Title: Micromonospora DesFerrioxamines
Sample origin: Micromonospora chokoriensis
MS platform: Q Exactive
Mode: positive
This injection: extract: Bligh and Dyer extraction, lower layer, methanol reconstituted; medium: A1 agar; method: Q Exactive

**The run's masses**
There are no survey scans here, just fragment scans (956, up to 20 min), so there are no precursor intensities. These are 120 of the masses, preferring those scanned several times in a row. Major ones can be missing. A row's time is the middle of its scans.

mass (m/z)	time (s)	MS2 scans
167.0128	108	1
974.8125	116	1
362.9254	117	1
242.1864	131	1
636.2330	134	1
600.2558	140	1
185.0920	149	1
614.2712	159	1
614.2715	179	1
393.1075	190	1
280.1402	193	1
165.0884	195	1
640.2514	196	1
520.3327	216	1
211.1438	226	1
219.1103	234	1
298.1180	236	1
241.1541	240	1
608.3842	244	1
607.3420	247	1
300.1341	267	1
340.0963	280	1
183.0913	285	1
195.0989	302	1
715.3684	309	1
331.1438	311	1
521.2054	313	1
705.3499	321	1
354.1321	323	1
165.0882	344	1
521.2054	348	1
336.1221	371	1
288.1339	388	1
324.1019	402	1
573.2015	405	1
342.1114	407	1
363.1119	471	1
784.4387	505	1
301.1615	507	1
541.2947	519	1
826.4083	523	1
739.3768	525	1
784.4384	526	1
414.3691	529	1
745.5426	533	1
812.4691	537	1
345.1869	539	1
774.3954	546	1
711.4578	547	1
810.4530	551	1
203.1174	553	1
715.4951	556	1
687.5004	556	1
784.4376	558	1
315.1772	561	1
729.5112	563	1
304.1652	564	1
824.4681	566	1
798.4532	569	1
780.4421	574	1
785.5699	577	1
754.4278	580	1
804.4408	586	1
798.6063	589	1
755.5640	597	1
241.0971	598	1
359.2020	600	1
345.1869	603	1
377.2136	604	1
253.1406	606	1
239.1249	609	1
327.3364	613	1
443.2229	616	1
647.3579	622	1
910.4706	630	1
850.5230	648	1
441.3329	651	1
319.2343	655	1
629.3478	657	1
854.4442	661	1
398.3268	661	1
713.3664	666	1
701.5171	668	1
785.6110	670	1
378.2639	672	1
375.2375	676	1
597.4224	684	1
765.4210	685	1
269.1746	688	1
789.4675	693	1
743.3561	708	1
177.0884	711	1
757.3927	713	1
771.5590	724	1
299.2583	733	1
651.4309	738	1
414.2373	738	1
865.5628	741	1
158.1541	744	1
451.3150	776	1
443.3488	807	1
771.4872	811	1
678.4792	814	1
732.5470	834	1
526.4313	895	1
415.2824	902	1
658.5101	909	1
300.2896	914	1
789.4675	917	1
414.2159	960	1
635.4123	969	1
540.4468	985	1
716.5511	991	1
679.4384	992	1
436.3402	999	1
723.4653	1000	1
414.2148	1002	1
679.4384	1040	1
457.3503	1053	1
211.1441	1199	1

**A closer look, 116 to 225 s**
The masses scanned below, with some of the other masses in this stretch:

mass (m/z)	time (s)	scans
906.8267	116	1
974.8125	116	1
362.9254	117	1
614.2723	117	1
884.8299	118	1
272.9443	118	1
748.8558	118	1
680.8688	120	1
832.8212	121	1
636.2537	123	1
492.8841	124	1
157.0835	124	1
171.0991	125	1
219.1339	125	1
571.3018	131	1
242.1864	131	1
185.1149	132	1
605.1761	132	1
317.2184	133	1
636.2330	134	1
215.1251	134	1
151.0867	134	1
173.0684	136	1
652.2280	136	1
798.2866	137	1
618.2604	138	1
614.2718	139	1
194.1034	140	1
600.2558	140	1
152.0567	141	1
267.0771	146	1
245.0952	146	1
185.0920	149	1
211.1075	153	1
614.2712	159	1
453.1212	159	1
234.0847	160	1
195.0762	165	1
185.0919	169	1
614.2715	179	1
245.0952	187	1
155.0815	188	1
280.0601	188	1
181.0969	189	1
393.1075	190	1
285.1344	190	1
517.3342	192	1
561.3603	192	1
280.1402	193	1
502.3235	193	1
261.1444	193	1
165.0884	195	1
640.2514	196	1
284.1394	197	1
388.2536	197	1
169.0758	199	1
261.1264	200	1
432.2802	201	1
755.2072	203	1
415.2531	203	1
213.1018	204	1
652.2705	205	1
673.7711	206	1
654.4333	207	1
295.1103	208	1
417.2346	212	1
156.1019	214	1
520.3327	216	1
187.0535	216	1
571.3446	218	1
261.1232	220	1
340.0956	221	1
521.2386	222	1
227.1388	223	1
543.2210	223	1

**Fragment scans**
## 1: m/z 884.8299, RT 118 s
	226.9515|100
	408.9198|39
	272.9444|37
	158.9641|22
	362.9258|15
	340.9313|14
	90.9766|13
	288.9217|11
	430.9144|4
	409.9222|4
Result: Probably not a sample metabolite as such: salt cluster ion, C12H23O24S2PNa7K2+. Confidence 0.80.

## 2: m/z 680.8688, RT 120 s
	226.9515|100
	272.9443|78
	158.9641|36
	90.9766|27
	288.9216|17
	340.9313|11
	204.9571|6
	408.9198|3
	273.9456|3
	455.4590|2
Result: Likely inorganic or metal-containing ion. Confidence 0.80.

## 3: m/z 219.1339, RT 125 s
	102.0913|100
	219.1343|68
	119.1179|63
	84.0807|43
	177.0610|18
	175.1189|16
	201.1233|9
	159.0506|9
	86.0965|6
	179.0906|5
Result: Candidate ion formulas, none certain: C9H19N2O4+ 0.90. The first would be C9H18N2O4 as [M+H]+. Assuming C9H19N2O4+: fragments: 201.1233 C9H17N2O3+, 119.1179 C5H15N2O+, 102.0913 C5H12NO+, 86.0965 C5H12N+, 84.0807 C5H10N+.

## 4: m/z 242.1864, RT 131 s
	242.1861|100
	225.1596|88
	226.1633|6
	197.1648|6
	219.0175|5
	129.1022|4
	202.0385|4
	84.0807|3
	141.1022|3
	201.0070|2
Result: Likely formula C12H23N3O2 ([M+H]+, ion C12H24N3O2+). Confidence 0.72.
Peaks:
m/z 242.1861 C12H24N3O2+ precursor
m/z 225.1596 C12H21N2O2+
m/z 197.1648 C11H21N2O+
m/z 129.1022 C6H13N2O+
Structure candidates for C12H23N3O2 [M+H]+, most likely first:
3-(4-aminobutyl)-6-(2-methylpropyl)piperazine-2,5-dione, CC(C)CC1NC(=O)C(CCCCN)NC1=O, p=0.40
3-(4-aminobutyl)-6-[(2S)-butan-2-yl]piperazine-2,5-dione, CCC(C)C1NC(=O)C(CCCCN)NC1=O (in silico), p=0.10
something else, p=0.50

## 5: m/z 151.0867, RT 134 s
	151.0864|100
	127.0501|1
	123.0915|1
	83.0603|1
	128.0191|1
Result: Likely formula C8H10N2O ([M+H]+, ion C8H11N2O+). Confidence 0.87.
Peaks:
m/z 151.0864 C8H11N2O+ precursor
m/z 123.0915 C7H11N2+
m/z 83.0603 C4H7N2+
Structure candidates for C8H10N2O [M+H]+, most likely first:
3-methyl-7,8-dihydro-5H-imidazo[1,2-a]pyridin-6-one, Cc1cnc2n1CC(=O)CC2, p=0.38
4-(2-methyl-1H-imidazol-5-yl)but-3-enal, Cc1ncc(C=CCC=O)[nH]1, p=0.10
N,3-dimethyl-5-prop-2-enylidene-1,2-oxazol-4-imine, C=CC=C1ON=C(C)C1=NC, p=0.07
something else, p=0.45

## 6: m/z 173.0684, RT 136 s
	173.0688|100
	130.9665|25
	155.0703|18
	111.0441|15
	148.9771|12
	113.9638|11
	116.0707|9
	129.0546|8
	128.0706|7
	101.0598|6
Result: Elutes with scan 5, and together they fit one molecule, C8H10N2O, as [M+H]+ there and [M+Na]+ here. So this ion is probably C8H10N2NaO+.

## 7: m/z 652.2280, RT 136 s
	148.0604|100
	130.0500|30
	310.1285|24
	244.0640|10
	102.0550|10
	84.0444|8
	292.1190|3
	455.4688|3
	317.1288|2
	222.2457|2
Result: Candidate ion formulas, none certain: C36H34N3O9+ 0.16. Low-mass fragments fit 148.0604 C5H10NO4+, 130.0500 C5H8NO3+, 102.0550 C4H8NO2+, 84.0444 C4H6NO+.

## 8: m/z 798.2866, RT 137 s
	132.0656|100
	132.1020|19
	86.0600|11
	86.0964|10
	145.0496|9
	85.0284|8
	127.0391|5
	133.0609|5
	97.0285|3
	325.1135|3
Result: Low-mass fragments fit 145.0496 C6H9O4+, 132.1020 C6H14NO2+, 132.0656 C5H10NO3+, 127.0391 C6H7O3+, 86.0964 C5H12N+, 86.0600 C4H8NO+, 85.0284 C4H5O2+.

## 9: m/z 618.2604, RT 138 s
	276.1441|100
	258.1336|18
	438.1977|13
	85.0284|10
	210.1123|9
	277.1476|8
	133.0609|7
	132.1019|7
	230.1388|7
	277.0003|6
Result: Likely formula C24H43NO17 ([M+H]+, ion C24H44NO17+). Confidence 0.94.
Peaks:
m/z 438.1977 C18H32NO11+
m/z 276.1441 C12H22NO6+
m/z 258.1336 C12H20NO5+
m/z 230.1388 C11H20NO4+
m/z 210.1123 C11H16NO3+
m/z 132.1019 C6H14NO2+
m/z 85.0284 C4H5O2+

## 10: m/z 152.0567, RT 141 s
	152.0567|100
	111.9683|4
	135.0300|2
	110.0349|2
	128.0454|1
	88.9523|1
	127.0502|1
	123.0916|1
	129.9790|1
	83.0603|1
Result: Ion formula C5H6N5O+; adduct and structure open.

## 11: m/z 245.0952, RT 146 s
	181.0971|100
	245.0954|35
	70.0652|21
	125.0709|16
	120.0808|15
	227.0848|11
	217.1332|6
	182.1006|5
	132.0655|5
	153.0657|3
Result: Likely formula C10H16N2O3S ([M+H]+, ion C10H17N2O3S+). Confidence 0.98.
Peaks:
m/z 245.0954 C10H17N2O3S+ precursor
m/z 227.0848 C10H15N2O2S+
m/z 181.0971 C9H13N2O2+
m/z 132.0655 C5H10NO3+
m/z 125.0709 C6H9N2O+
m/z 120.0808 C8H10N+
m/z 70.0652 C4H8N+
Structure candidates for C10H16N2O3S [M+H]+, most likely first:
Cyclo(L-Pro-OMet), C[S+]([O-])CCC1NC(=O)C2CCCN2C1=O, p=0.34
something else, p=0.66

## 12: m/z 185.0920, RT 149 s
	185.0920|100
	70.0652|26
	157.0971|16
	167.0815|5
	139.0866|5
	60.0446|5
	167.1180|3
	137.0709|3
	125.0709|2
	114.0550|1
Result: Likely formula C8H12N2O3 ([M+H]+, ion C8H13N2O3+). Confidence 0.71.
Peaks:
m/z 185.0920 C8H13N2O3+ precursor
m/z 167.0815 C8H11N2O2+
m/z 157.0971 C7H13N2O2+
m/z 139.0866 C7H11N2O+
m/z 137.0709 C7H9N2O+
m/z 125.0709 C6H9N2O+
m/z 114.0550 C5H8NO2+
m/z 70.0652 C4H8N+
m/z 60.0446 C2H6NO+
Structure candidates for C8H12N2O3 [M+H]+, most likely first:
O=C1NC(CO)C(=O)N2CCCC12, p=0.17
something else, p=0.83

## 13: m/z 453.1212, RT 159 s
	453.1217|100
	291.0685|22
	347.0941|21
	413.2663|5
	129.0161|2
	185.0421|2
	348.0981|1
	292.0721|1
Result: Likely formula C15H26O14 ([M+Na]+, ion C15H26NaO14+). Confidence 0.99.
Peaks:
m/z 453.1217 C15H26NaO14+ precursor
m/z 347.0941 C12H20NaO10+
m/z 291.0685 C9H16NaO9+
m/z 185.0421 C6H10NaO5+
m/z 129.0161 C3H6NaO4+
Structure candidates for C15H26O14 [M+Na]+, most likely first:
A-Mannopyranosyl-(1->2)-a-glucopyran, O=C(O)C(CO)OC1OC(CO)C(O)C(O)C1OC1OC(CO)C(O)C(O)C1O, p=0.05
2-O-[alpha-glucosyl-(1->6)-glucosyl]-glyceric acid, O=C(O)C(CO)OC1OC(COC2OC(CO)C(O)C(O)C2O)C(O)C(O)C1O, p=0.05
something else, p=0.90

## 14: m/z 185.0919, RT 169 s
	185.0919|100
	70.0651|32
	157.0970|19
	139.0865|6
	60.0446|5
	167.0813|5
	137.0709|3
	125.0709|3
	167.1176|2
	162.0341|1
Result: Ion formula C8H13N2O3+; adduct and structure open. Confidence 1.00.
Peaks:
m/z 185.0919 C8H13N2O3+ precursor
m/z 167.0813 C8H11N2O2+
m/z 157.0970 C7H13N2O2+
m/z 139.0865 C7H11N2O+
m/z 137.0709 C7H9N2O+
m/z 125.0709 C6H9N2O+
m/z 70.0651 C4H8N+
m/z 60.0446 C2H6NO+
Structure candidates for C8H12N2O3 [M+H]+, most likely first:
O=C1NC(CO)C(=O)N2CCCC12, p=0.47
something else, p=0.53

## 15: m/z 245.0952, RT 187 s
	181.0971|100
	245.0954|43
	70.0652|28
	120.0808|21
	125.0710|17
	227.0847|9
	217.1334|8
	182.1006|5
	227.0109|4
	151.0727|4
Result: Likely formula C10H16N2O3S ([M+H]+, ion C10H17N2O3S+). Confidence 0.99.
Peaks:
m/z 245.0954 C10H17N2O3S+ precursor
m/z 227.0847 C10H15N2O2S+
m/z 181.0971 C9H13N2O2+
m/z 125.0710 C6H9N2O+
m/z 120.0808 C8H10N+
m/z 70.0652 C4H8N+
Structure candidates for C10H16N2O3S [M+H]+, most likely first:
Cyclo(L-Pro-OMet), C[S+]([O-])CCC1NC(=O)C2CCCN2C1=O, p=0.34
something else, p=0.66

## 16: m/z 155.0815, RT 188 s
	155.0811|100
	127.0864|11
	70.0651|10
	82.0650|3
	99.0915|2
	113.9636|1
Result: Cyclo-prolylglycine, O=C1NCC(=O)N2CCCC12 or a close isomer (C7H10N2O2, [M+H]+). Confidence 0.92.
Peaks:
m/z 155.0811 C7H11N2O2+ precursor
m/z 127.0864 C6H11N2O+
m/z 99.0915 C5H11N2+
m/z 82.0650 C5H8N+
m/z 70.0651 C4H8N+

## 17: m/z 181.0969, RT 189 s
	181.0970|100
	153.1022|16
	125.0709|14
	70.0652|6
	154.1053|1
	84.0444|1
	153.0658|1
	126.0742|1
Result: Ion formula C9H13N2O2+; adduct and structure open. Confidence 1.00.
Peaks:
m/z 181.0970 C9H13N2O2+ precursor
m/z 153.1022 C8H13N2O+
m/z 125.0709 C6H9N2O+
m/z 84.0444 C4H6NO+
m/z 70.0652 C4H8N+
Structure candidates, most likely first:
O=C1NC(CCO)C(=O)N2CCCC12 as [M+H-H2O]+, p=0.10
CC=C1NC(=O)C2CCCN2C1=O as [M+H]+, p=0.10
something else, p=0.80

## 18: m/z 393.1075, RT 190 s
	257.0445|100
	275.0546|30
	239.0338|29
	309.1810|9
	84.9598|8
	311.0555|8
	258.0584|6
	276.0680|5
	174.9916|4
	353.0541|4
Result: Candidate ion formulas, none certain: C21H17N2O6+ 0.47; C13H21N4O8S+ 0.10.

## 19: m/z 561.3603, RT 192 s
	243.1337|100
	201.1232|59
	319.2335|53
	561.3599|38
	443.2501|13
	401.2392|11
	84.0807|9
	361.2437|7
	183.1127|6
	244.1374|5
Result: C25H48N6O8, seen as [M+H]+. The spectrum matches deferoxamine, CC(=O)N(O)CCCCCNC(=O)CCC(=O)N(O)CCCCCNC(=O)CCC(=O)N(O)CCCCCN (MSI level 2). Isomers are not excluded.
Peaks:
m/z 561.3599 C25H49N6O8+ precursor
m/z 443.2501 C20H35N4O7+
m/z 401.2392 C18H33N4O6+
m/z 361.2437 C16H33N4O5+
m/z 319.2335 C14H31N4O4+
m/z 243.1337 C11H19N2O4+
m/z 201.1232 C9H17N2O3+
m/z 183.1127 C9H15N2O2+
m/z 84.0807 C5H10N+

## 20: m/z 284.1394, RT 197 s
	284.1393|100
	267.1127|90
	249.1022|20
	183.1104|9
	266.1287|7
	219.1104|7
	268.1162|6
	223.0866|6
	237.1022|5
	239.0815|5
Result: Likely formula C16H17N3O2 ([M+H]+, ion C16H18N3O2+). Confidence 0.89.
Peaks:
m/z 284.1393 C16H18N3O2+ precursor
m/z 267.1127 C16H15N2O2+
m/z 266.1287 C16H16N3O+
m/z 249.1022 C16H13N2O+
m/z 239.0815 C14H11N2O2+
m/z 237.1022 C15H13N2O+
m/z 223.0866 C14H11N2O+

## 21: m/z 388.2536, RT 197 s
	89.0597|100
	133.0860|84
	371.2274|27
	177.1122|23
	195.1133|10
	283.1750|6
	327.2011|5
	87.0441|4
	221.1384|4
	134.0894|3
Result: Best structure, with high confidence: Octaethylene glycol, OCCOCCOCCOCCOCCOCCOCCOCCO (C16H34O9, [M+NH4]+). Confidence 0.90.
Peaks:
m/z 371.2274 C16H35O9+
m/z 327.2011 C14H31O8+
m/z 283.1750 C12H27O7+
m/z 177.1122 C8H17O4+
m/z 133.0860 C6H13O3+
m/z 89.0597 C4H9O2+
m/z 87.0441 C4H7O2+
Structure candidates for C16H34O9 [M+NH4]+, most likely first:
Octaethylene glycol, OCCOCCOCCOCCOCCOCCOCCOCCO, p=0.90
something else, p=0.10

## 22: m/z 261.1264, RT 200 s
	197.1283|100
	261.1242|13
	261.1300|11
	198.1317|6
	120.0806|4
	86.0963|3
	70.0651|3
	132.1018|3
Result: Likely formula C11H20N2O3S ([M+H]+, ion C11H21N2O3S+). Confidence 0.97. Class: Carboxylic acids and derivatives.
Peaks:
m/z 261.1242 C11H21N2O3S+ precursor
m/z 197.1283 C10H17N2O2+

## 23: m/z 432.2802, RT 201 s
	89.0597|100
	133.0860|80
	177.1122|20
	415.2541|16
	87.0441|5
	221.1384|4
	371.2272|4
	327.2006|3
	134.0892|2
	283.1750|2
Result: Likely Nonaethylene glycol, OCCOCCOCCOCCOCCOCCOCCOCCOCCO (C18H38O10, [M+NH4]+). Confidence 0.88.
Peaks:
m/z 415.2541 C18H39O10+
m/z 221.1384 C10H21O5+
m/z 177.1122 C8H17O4+
m/z 133.0860 C6H13O3+
m/z 89.0597 C4H9O2+
m/z 87.0441 C4H7O2+
Structure candidates for C18H38O10 [M+NH4]+, most likely first:
Nonaethylene glycol, OCCOCCOCCOCCOCCOCCOCCOCCOCCO, p=0.88
something else, p=0.12

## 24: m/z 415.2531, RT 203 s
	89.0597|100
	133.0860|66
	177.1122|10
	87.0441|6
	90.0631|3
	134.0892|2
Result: Comes out with scan 23, and together they fit one molecule, C18H38O10, as [M+NH4]+ there and [M+H]+ here. Formula C18H38O10, ion [M+H]+. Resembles Nonaethylene glycol (OCCOCCOCCOCCOCCOCCOCCOCCOCCO) but not peak for peak; possibly an isomer.
Peaks:
m/z 177.1122 C8H17O4+
m/z 133.0860 C6H13O3+
m/z 89.0597 C4H9O2+
m/z 87.0441 C4H7O2+

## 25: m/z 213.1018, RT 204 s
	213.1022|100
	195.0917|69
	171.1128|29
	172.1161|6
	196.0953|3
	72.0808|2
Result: Likely formula C13H12N2O ([M+H]+, ion C13H13N2O+). Confidence 0.93.
Peaks:
m/z 213.1022 C13H13N2O+ precursor
m/z 195.0917 C13H11N2+
Structure candidates for C13H12N2O [M+H]+, most likely first:
Cordysinin C, CC(O)c1nccc2c1[nH]c1ccccc12, p=0.07
2-(9H-beta-Carbolin-1-yl)ethanol, OCCc1nccc2c1[nH]c1ccccc12, p=0.04
something else, p=0.89

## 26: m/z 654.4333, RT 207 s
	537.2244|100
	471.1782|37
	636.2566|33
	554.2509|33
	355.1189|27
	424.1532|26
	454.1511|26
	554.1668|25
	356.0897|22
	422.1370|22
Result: No confident match or formula.

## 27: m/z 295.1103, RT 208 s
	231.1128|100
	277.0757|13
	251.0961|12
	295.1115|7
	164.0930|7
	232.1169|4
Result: Candidate ion formulas, none certain: C14H19N2O3S+ 0.09. Low-mass fragments fit 164.0930 C7H10N5+.

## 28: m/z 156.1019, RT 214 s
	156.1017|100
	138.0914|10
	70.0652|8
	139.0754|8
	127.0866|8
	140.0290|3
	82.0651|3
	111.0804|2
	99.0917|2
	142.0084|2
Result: Likely formula C8H13NO2 ([M+H]+, ion C8H14NO2+). Confidence 0.80.
Peaks:
m/z 156.1017 C8H14NO2+ precursor
m/z 139.0754 C8H11O2+
m/z 138.0914 C8H12NO+
m/z 111.0804 C7H11O+
m/z 82.0651 C5H8N+
m/z 70.0652 C4H8N+

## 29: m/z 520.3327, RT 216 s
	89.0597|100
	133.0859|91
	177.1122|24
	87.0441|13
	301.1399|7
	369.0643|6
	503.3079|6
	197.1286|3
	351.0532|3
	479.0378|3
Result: [M+NH4]+, C22H46O12, OCCOCCOCCOCCOCCOCCOCCOCCOCCOCCOCCO, undecaethylene glycol [level 2].
Peaks:
m/z 503.3079 C22H47O12+
m/z 177.1122 C8H17O4+
m/z 133.0859 C6H13O3+
m/z 89.0597 C4H9O2+
m/z 87.0441 C4H7O2+

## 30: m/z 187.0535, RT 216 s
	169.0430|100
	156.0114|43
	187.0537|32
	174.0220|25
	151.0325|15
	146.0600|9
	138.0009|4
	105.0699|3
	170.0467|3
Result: Likely formula C7H10N2O2S ([M+H]+, ion C7H11N2O2S+). Confidence 0.98. Class: Azoles.
Peaks:
m/z 187.0537 C7H11N2O2S+ precursor
m/z 169.0430 C7H9N2OS+
m/z 156.0114 C6H6NO2S+
m/z 151.0325 C7H7N2S+
Structure candidates for C7H10N2O2S [M+H]+, most likely first:
2-(1-hydroxyethyl)-N-methyl-1,3-thiazole-4-carboxamide, CNC(=O)c1csc(C(C)O)n1, p=0.47
something else, p=0.53

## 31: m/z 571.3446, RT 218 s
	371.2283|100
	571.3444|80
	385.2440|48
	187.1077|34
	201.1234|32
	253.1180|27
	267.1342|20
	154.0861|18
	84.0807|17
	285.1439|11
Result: Likely formula C26H46N6O8 ([M+H]+, ion C26H47N6O8+). Confidence 0.98.
Peaks:
m/z 571.3444 C26H47N6O8+ precursor
m/z 385.2440 C18H33N4O5+
m/z 371.2283 C17H31N4O5+
m/z 285.1439 C13H21N2O5+
m/z 267.1342 C13H19N2O4+
m/z 253.1180 C12H17N2O4+
m/z 201.1234 C9H17N2O3+
m/z 187.1077 C8H15N2O3+
m/z 154.0861 C8H12NO2+
m/z 84.0807 C5H10N+

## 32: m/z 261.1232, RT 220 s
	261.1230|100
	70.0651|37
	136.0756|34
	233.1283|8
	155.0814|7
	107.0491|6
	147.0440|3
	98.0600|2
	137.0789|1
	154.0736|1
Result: Level 2: cyclo(tyrosyl-prolyl) | C14H16N2O3 | [M+H]+ | O=C1C(Cc2ccc(O)cc2)N=C(O)C2CCCN12.
Peaks:
m/z 261.1230 C14H17N2O3+ precursor
m/z 233.1283 C13H17N2O2+
m/z 155.0814 C7H11N2O2+
m/z 147.0440 C9H7O2+
m/z 136.0756 C8H10NO+ tyrosine immonium
m/z 107.0491 C7H7O+ hydroxybenzyl
m/z 98.0600 C5H8NO+
m/z 70.0651 C4H8N+ pyrrolinium (proline/pyrrolidine immonium)

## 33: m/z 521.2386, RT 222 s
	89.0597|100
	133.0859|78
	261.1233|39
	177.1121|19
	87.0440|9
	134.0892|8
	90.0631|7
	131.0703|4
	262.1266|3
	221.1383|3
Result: Appears at about the same time as scan 32, and together they fit one molecule, C14H16N2O3, as [M+H]+ there and [2M+H]+ here. [2M+H]+ of C14H16N2O3; probably cyclo(tyrosyl-prolyl), O=C1NC(Cc2ccc(O)cc2)C(=O)N2CCCC12 or a near isomer. Another ion of the same compound would help confirm this. Confidence 0.83.
Peaks:
m/z 261.1233 C14H17N2O3+
m/z 87.0440 C4H7O2+

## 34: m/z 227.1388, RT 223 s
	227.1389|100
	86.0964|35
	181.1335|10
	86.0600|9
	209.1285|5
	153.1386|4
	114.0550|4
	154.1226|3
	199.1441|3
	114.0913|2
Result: Likely formula C11H18N2O3 ([M+H]+, ion C11H19N2O3+). Confidence 0.96. Class: Carboxylic acids and derivatives.
Peaks:
m/z 227.1389 C11H19N2O3+ precursor
m/z 209.1285 C11H17N2O2+
m/z 199.1441 C10H19N2O2+
m/z 181.1335 C10H17N2O+
m/z 154.1226 C9H16NO+
m/z 153.1386 C9H17N2+
m/z 114.0913 C6H12NO+
m/z 114.0550 C5H8NO2+
m/z 86.0964 C5H12N+
m/z 86.0600 C4H8NO+
Structure candidates for C11H18N2O3 [M+H]+, most likely first:
CC(C)CC1NC(=O)C2C(O)CCN2C1=O, p=0.27
cyclo(L-Leu-L-4-Hyp), CC(C)CC1NC(=O)C2CC(O)CN2C1=O, p=0.12
cyclo(2-Hydroxy-Pro-Leu), CC(C)CC1NC(=O)C2(O)CCCN2C1=O, p=0.09
CCC(C)C1NC(=O)C2C(O)CCN2C1=O, p=0.06
CC(C)CC1N=C(O)C2CCC(O)N2C1=O, p=0.06
something else, p=0.40

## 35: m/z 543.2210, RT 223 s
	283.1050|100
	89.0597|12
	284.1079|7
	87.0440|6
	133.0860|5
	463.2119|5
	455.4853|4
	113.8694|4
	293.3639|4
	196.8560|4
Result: Appears at about the same time as scan 32, and together they fit one molecule, C14H16N2O3, as [M+H]+ there and [2M+Na]+ here. cyclo(tyrosyl-prolyl), O=C1NC(Cc2ccc(O)cc2)C(=O)N2CCCC12 or a close isomer (C14H16N2O3, [2M+Na]+). Another ion of the same compound would help confirm this. Confidence 0.93.
Peaks:
m/z 283.1050 C14H16N2NaO3+
m/z 87.0440 C4H7O2+

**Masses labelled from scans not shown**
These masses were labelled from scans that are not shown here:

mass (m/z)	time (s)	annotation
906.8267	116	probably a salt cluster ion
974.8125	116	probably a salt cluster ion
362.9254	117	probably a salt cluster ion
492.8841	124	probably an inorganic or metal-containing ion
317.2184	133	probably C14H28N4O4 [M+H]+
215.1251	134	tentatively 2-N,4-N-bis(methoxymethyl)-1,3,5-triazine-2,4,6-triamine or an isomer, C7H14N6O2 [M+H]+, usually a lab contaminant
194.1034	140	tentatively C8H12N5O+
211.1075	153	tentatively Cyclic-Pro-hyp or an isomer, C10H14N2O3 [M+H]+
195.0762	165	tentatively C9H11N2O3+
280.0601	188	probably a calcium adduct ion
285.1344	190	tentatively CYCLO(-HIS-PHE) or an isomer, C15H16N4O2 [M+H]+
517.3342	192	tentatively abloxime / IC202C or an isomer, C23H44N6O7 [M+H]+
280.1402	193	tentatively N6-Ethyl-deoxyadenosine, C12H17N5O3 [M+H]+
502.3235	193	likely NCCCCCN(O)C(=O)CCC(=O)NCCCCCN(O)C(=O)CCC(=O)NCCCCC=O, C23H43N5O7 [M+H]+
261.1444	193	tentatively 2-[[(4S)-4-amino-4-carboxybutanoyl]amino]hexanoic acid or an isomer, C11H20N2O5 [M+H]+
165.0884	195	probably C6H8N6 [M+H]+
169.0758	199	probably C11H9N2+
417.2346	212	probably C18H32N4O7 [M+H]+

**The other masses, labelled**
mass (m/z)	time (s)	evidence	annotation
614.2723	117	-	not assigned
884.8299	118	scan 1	probably a salt cluster ion
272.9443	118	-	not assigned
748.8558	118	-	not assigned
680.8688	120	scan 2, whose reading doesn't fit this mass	not assigned
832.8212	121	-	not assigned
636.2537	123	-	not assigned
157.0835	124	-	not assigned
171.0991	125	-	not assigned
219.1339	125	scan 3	not assigned
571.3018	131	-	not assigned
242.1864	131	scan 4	probably C12H23N3O2 [M+H]+
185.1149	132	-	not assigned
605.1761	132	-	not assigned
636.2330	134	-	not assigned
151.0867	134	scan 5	probably C8H10N2O [M+H]+
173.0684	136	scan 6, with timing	probably [M+Na]+ of the molecule that gives 151.0867 (C8H10N2O)
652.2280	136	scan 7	not assigned
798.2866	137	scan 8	not assigned
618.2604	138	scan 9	probably C24H43NO17 [M+H]+
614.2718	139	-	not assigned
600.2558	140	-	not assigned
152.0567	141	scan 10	probably C5H6N5O+
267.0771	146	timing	probably [M+Na]+ of the molecule that gives 245.0952 (C10H16N2O3S)
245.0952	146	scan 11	probably C10H16N2O3S [M+H]+
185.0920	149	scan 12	probably C8H12N2O3 [M+H]+
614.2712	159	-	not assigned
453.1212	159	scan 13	probably C15H26O14 [M+Na]+
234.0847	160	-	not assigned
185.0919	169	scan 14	C8H13N2O3+
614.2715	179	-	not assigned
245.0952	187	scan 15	probably C10H16N2O3S [M+H]+
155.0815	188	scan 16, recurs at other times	Cyclo-prolylglycine or an isomer, C7H10N2O2 [M+H]+ (perhaps background, or a peak's tail)
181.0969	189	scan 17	C9H13N2O2+
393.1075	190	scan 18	not assigned
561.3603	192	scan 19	putatively deferoxamine, C25H48N6O8 [M+H]+
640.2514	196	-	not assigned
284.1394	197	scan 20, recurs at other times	probably C16H17N3O2 [M+H]+ (perhaps background, or a peak's tail)
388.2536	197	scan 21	Octaethylene glycol, C16H34O9 [M+NH4]+, usually a lab contaminant
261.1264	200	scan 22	probably C11H20N2O3S [M+H]+
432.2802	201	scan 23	likely Nonaethylene glycol, C18H38O10 [M+NH4]+, usually a lab contaminant
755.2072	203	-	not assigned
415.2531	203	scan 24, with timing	probably [M+H]+ of the molecule that gives 432.2802 (likely Nonaethylene glycol), usually a lab contaminant
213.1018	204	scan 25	probably C13H12N2O [M+H]+
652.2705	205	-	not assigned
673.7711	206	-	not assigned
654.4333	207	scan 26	not assigned
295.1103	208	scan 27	not assigned
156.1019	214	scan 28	probably C8H13NO2 [M+H]+
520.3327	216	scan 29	putatively undecaethylene glycol, C22H46O12 [M+NH4]+, usually a lab contaminant
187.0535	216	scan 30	probably C7H10N2O2S [M+H]+
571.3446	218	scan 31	probably C26H46N6O8 [M+H]+
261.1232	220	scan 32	putatively cyclo(tyrosyl-prolyl), C14H16N2O3 [M+H]+
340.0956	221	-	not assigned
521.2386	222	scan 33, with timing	probably [2M+H]+ of the molecule that gives 261.1232 (putatively cyclo(tyrosyl-prolyl))
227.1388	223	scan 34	probably C11H18N2O3 [M+H]+
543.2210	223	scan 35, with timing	probably [2M+Na]+ of the molecule that gives 261.1232 (putatively cyclo(tyrosyl-prolyl))

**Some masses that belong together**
- At 134 s, 2 masses probably come from one molecule, C8H10N2O: 151.0867 [M+H]+ and 173.0684 [M+Na]+.
- At 146 s, 2 masses probably come from one molecule, C10H16N2O3S: 245.0952 [M+H]+ and 267.0771 [M+Na]+.
- At 201 s, 2 masses probably come from one molecule, likely Nonaethylene glycol (C18H38O10), usually a lab contaminant: 432.2802 [M+NH4]+ and 415.2531 [M+H]+.
- At 220 s, 3 masses probably come from one molecule, putatively cyclo(tyrosyl-prolyl) (C14H16N2O3): 261.1232 [M+H]+, 521.2386 [2M+H]+ and 543.2210 [2M+Na]+.